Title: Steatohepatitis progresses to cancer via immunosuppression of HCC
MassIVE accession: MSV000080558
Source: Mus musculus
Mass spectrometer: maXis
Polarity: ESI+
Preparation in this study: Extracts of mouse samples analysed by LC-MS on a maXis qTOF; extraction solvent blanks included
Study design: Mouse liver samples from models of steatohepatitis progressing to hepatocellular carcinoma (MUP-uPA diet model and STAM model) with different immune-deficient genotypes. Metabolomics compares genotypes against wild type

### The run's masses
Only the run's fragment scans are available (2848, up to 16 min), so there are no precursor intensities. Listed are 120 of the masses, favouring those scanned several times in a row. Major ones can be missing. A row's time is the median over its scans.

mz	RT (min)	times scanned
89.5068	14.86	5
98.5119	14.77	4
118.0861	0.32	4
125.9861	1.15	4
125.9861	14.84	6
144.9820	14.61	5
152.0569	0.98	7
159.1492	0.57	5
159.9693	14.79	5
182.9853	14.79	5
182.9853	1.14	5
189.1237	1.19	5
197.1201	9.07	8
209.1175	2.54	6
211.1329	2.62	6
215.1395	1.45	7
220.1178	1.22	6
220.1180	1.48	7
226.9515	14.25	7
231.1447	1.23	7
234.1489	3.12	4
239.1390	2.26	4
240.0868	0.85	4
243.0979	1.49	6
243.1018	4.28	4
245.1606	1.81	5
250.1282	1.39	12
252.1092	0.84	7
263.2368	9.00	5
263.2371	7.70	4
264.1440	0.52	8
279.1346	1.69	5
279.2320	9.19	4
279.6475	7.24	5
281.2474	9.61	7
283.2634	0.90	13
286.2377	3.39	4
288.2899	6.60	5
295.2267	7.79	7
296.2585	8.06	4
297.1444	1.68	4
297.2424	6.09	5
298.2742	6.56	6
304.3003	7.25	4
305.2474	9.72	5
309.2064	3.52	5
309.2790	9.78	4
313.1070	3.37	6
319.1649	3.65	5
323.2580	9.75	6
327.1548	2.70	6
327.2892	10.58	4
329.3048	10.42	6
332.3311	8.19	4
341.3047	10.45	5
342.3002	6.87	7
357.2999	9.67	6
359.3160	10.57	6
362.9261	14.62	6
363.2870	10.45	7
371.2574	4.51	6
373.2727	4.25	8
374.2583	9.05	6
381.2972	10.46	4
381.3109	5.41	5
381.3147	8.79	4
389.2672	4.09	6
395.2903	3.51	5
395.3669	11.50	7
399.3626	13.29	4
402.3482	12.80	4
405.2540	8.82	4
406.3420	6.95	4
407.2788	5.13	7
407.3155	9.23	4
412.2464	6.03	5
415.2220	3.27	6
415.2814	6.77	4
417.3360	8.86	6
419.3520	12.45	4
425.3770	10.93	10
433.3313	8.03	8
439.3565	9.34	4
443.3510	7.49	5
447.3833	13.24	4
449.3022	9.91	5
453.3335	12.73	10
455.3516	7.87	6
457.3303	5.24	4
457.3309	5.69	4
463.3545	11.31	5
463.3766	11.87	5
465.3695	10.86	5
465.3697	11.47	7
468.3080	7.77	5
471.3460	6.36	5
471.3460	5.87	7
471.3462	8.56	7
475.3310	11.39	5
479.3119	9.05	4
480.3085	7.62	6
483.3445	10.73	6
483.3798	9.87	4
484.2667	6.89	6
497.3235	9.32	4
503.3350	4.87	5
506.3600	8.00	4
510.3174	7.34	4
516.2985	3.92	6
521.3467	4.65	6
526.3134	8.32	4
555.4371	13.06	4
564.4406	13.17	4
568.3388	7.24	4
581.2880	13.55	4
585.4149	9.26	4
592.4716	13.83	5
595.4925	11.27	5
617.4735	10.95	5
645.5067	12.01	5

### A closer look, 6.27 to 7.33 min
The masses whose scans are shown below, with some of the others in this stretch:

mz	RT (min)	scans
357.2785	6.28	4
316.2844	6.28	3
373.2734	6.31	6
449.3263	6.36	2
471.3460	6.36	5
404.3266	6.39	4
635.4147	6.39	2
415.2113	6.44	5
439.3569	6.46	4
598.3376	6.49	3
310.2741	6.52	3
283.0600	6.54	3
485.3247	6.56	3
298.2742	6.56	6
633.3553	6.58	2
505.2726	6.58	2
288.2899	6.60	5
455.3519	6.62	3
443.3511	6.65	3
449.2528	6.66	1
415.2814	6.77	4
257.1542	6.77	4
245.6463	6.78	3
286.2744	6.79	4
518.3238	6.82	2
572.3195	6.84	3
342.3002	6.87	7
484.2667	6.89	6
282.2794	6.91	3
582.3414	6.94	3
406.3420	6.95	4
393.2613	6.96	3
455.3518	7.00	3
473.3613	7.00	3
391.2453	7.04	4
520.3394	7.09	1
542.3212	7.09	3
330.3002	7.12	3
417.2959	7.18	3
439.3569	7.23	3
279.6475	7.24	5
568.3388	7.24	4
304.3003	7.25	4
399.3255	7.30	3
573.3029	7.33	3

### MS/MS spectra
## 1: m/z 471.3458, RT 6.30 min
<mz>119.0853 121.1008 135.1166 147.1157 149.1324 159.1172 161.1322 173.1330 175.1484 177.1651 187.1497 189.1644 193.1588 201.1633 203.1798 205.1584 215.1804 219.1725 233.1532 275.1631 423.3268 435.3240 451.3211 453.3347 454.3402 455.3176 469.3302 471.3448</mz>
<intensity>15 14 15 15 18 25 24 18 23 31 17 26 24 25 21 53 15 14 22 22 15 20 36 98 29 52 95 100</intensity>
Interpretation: Ion formula C30H47O4+; adduct and structure open.
Peak assignments:
471.3448: C30H47O4+ (precursor)
453.3347: C30H45O3+ (loss of H2O)
435.3240: C30H43O2+ (loss of 2 H2O)
423.3268: C29H43O2+ (loss of CH4O2)
275.1631: C17H23O3+
233.1532: C15H21O2+
205.1584: C14H21O+
203.1798: C15H23+
201.1633: C15H21+
193.1588: C13H21O+
189.1644: C14H21+
175.1484: C13H19+
173.1330: C13H17+
161.1322: C12H17+
159.1172: C12H15+
149.1324: C11H17+
135.1166: C10H15+
121.1008: C9H13+
119.0853: C9H11+

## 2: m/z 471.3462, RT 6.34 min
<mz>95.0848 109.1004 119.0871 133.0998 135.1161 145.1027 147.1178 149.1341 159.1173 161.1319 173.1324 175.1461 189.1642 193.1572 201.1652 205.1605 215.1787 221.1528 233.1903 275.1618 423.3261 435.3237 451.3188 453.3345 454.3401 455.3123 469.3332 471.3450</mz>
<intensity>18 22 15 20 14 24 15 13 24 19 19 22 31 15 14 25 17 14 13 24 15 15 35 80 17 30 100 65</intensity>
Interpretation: Likely formula C30H46O4 ([M+H]+, ion C30H47O4+).

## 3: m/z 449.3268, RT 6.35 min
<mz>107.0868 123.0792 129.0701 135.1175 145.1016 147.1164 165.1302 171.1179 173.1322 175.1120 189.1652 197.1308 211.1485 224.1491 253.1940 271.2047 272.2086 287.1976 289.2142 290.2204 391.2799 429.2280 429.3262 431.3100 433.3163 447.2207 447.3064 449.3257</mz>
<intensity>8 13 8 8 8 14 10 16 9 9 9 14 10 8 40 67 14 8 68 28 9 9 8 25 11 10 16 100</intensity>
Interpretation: Tentative composition C27H45O5+.

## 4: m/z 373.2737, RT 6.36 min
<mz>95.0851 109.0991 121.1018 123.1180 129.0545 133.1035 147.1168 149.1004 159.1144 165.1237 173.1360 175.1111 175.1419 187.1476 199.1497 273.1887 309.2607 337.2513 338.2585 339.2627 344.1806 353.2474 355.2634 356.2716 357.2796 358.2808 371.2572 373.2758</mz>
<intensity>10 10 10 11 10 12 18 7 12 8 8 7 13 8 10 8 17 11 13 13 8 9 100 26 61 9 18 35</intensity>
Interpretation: Ion formula C24H37O3+; adduct and structure open.

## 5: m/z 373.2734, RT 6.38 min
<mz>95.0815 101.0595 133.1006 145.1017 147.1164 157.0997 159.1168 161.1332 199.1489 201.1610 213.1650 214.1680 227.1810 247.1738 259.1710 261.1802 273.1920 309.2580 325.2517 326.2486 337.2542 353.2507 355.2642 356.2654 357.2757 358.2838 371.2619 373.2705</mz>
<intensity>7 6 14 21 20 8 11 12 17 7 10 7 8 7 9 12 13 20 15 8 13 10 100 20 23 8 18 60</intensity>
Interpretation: Neutral losses: CH2O2 + H2O to 309.2580. Formula candidates: C24H37O3+, score 0.95. Under C24H37O3+: peaks explained: 355.2642 C24H35O2+, 325.2517 C23H33O+, 309.2580 C23H33+, 199.1489 C15H19+, 161.1332 C12H17+, 159.1168 C12H15+, 147.1164 C11H15+, 145.1017 C11H13+, 133.1006 C10H13+, 101.0595 C5H9O2+. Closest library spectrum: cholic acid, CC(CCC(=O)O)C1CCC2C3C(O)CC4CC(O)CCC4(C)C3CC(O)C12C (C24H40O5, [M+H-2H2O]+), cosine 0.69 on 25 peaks; too weak to name it.

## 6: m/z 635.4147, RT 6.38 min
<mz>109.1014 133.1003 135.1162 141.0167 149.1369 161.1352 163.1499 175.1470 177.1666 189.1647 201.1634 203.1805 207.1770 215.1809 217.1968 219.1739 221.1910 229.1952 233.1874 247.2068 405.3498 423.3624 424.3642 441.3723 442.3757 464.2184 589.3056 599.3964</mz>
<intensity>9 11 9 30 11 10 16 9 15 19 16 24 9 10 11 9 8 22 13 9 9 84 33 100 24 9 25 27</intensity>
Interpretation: Tentative composition C36H59O9+. A better scan would help confirm this.
Peak assignments:
599.3964: C36H55O7+ (loss of 2 H2O)
441.3723: C30H49O2+
423.3624: C30H47O+
405.3498: C30H45+
229.1952: C17H25+
219.1739: C15H23O+
201.1634: C15H21+
135.1162: C10H15+
133.1003: C10H13+
109.1014: C8H13+

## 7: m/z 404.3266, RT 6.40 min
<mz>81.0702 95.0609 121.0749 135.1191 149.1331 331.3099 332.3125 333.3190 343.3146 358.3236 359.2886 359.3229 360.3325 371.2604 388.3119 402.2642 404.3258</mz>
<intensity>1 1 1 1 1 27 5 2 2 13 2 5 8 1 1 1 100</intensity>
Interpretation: Tentative composition C24H42N3O2+. A better scan would help confirm this.

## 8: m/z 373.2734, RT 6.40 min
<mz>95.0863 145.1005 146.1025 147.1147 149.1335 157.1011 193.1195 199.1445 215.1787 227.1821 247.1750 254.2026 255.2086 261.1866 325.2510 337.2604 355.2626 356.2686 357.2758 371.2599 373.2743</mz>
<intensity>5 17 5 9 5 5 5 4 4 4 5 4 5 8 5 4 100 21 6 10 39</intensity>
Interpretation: Likely formula C24H36O3 ([M+H]+, ion C24H37O3+). Class: Steroids and steroid derivatives.
Peak assignments:
373.2743: C24H37O3+ (precursor)
355.2626: C24H35O2+ (loss of H2O)
325.2510: C23H33O+ (loss of CH4O2)
215.1787: C16H23+
157.1011: C12H13+
145.1005: C11H13+
95.0863: C7H11+

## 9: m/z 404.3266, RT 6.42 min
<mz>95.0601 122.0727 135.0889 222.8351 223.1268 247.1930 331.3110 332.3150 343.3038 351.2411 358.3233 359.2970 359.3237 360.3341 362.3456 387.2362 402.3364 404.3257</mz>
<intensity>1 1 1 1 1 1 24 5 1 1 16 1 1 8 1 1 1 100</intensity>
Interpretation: Tentative composition C24H42N3O2+. A better scan would help confirm this.

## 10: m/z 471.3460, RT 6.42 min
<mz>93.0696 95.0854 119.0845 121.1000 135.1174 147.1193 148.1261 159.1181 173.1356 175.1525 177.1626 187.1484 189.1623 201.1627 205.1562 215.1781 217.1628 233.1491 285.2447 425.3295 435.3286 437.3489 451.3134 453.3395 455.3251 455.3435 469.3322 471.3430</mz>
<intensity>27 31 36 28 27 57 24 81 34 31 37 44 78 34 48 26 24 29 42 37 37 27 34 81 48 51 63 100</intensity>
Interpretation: Fragments with one fitting formula: 135.1174 C10H15+, 95.0854 C7H11+, 93.0696 C7H9+.

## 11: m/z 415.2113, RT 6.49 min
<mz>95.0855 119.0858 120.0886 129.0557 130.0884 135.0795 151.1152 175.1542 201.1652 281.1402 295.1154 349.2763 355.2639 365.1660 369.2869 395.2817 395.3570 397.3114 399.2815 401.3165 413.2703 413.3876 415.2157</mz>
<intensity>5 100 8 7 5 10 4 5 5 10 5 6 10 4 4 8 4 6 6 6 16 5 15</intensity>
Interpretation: Likely formula C24H30O6 ([M+H]+, ion C24H31O6+).
Peak assignments:
415.2157: C24H31O6+ (precursor)
135.0795: C9H11O+
119.0858: C9H11+
95.0855: C7H11+

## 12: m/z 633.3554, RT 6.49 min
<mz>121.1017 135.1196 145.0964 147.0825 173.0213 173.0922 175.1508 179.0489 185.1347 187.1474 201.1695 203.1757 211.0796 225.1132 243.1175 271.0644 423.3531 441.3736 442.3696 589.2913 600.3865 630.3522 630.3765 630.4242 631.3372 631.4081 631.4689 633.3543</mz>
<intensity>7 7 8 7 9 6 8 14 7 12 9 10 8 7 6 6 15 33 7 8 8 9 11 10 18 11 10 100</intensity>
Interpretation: Fragments with one fitting formula: 173.0922 C7H13N2O3+, 145.0964 C6H13N2O2+, 121.1017 C9H13+.

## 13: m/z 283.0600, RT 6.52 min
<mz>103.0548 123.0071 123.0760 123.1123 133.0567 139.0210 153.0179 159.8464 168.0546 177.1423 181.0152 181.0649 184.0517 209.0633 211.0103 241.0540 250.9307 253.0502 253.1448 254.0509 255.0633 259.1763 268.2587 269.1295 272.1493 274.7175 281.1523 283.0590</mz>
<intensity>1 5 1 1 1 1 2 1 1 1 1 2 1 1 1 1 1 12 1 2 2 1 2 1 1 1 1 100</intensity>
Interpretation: Likely formula C16H10O5 ([M+H]+, ion C16H11O5+).
Peak assignments:
283.0590: C16H11O5+ (precursor)
253.0502: C15H9O4+ (loss of CH2O)
181.0649: C13H9O+
153.0179: C7H5O4+
103.0548: C8H7+
Candidates for C16H10O5 [M+H]+, with the chance of each:
Cochliophilin A, O=c1cc(-c2ccccc2)oc2cc3c(c(O)c12)OCO3 (0.20)
9,11-dihydroxy-6H-chromeno[3,4-b]chromen-12-one, O=c1c2c(oc3cc(O)cc(O)c13)COc1ccccc1-2 (0.08)
not listed (0.72)

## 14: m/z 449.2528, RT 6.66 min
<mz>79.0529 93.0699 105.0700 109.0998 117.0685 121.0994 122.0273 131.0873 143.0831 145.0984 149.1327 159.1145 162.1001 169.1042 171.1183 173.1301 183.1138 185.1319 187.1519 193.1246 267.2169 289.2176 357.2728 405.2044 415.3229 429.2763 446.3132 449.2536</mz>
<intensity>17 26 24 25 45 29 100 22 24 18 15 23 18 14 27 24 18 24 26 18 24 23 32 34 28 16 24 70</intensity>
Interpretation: Tentative composition C25H37O7+.

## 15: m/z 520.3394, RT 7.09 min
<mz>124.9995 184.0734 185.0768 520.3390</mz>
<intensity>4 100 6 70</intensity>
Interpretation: Likely the lipid LPC 18:2 (C26H50NO7P, [M+H]+).
Peak assignments:
520.3390: C26H51NO7P+ (precursor)
184.0734: C5H15NO4P+
124.9995: C2H6O4P+

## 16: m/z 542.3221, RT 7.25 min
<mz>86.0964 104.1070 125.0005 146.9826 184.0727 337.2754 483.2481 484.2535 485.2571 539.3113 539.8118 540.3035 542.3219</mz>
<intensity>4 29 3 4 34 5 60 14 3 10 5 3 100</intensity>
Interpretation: Elutes with scan 15, and together they fit one molecule, C26H50NO7P, as [M+H]+ there and [M+Na]+ here. Likely the lipid LPC 18:2 (C26H50NO7P, [M+Na]+).
Peak assignments:
542.3219: C26H50NNaO7P+ (precursor)
483.2481: C23H41NaO7P+ (loss of C3H9N)
146.9826: C2H5NaO4P+
104.1070: C5H14NO+
86.0964: C5H12N+

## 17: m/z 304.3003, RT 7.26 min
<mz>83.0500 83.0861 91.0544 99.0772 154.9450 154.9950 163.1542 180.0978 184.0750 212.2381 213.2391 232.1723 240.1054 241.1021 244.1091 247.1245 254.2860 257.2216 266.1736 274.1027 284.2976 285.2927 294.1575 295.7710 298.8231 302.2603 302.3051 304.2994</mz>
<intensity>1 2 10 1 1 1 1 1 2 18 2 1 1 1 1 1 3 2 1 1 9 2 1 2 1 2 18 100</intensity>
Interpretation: Benzododecinium, CCCCCCCCCCCC[N+](C)(C)Cc1ccccc1 or a close isomer (C21H38N, [M]+).

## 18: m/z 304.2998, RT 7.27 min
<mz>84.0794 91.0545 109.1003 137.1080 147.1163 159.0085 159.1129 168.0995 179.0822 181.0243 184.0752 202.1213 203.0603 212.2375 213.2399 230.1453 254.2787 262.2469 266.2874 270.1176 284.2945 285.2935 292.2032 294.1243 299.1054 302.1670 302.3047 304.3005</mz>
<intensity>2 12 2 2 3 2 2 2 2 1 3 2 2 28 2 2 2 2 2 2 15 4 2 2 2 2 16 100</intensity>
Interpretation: Benzododecinium, CCCCCCCCCCCC[N+](C)(C)Cc1ccccc1 or a close isomer (C21H38N, [M]+).
Peak assignments:
304.3005: C21H38N+ (precursor)
212.2375: C14H30N+ (loss of C7H8)
147.1163: C11H15+
109.1003: C8H13+
91.0545: C7H7+

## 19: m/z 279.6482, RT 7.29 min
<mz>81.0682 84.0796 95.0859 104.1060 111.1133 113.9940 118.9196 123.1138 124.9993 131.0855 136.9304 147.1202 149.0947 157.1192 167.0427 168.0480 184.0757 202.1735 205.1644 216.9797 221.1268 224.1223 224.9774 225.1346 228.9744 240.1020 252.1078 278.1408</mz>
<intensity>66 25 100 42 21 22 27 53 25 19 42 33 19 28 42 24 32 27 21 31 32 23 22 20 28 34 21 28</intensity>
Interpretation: No confident match or formula.

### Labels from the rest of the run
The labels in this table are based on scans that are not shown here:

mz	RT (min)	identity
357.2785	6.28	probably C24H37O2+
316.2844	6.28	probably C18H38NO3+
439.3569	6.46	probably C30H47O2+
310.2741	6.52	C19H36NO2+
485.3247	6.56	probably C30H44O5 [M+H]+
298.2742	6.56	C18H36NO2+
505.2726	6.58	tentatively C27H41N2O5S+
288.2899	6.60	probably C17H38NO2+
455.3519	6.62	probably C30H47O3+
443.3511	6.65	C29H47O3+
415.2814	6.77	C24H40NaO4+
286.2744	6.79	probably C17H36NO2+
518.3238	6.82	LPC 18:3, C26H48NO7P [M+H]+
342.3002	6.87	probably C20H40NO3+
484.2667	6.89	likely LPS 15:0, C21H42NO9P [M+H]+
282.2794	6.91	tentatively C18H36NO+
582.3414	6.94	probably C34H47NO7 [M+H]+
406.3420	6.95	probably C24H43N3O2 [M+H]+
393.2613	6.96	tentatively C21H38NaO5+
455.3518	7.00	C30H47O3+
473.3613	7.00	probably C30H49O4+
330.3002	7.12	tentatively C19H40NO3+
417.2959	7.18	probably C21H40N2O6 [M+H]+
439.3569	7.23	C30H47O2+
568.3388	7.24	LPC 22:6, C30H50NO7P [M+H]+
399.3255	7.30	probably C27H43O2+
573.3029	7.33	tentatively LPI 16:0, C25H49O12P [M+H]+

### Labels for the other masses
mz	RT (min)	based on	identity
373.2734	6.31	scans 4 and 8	probably C24H36O3 [M+H]+
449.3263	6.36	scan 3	tentatively C27H45O5+
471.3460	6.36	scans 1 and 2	probably C30H46O4 [M+H]+
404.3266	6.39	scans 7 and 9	tentatively C24H42N3O2+
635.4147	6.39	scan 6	tentatively C36H59O9+
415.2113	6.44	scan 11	probably C24H30O6 [M+H]+
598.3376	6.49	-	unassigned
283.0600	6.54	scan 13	probably C16H10O5 [M+H]+
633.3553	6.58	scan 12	unassigned
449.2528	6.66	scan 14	tentatively C25H37O7+
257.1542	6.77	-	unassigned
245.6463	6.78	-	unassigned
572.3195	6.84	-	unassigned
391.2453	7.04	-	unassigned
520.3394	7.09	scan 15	likely LPC 18:2, C26H50NO7P [M+H]+
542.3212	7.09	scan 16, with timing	probably [M+Na]+ of the molecule that gives 520.3394 (likely LPC 18:2)
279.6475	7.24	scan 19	unassigned
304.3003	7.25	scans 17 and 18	likely Benzododecinium or an isomer, C21H38N [M]+, usually a lab contaminant

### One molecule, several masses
- At 7.09 min, 2 masses probably come from one molecule, likely LPC 18:2 (C26H50NO7P): 520.3394 [M+H]+ and 542.3212 [M+Na]+.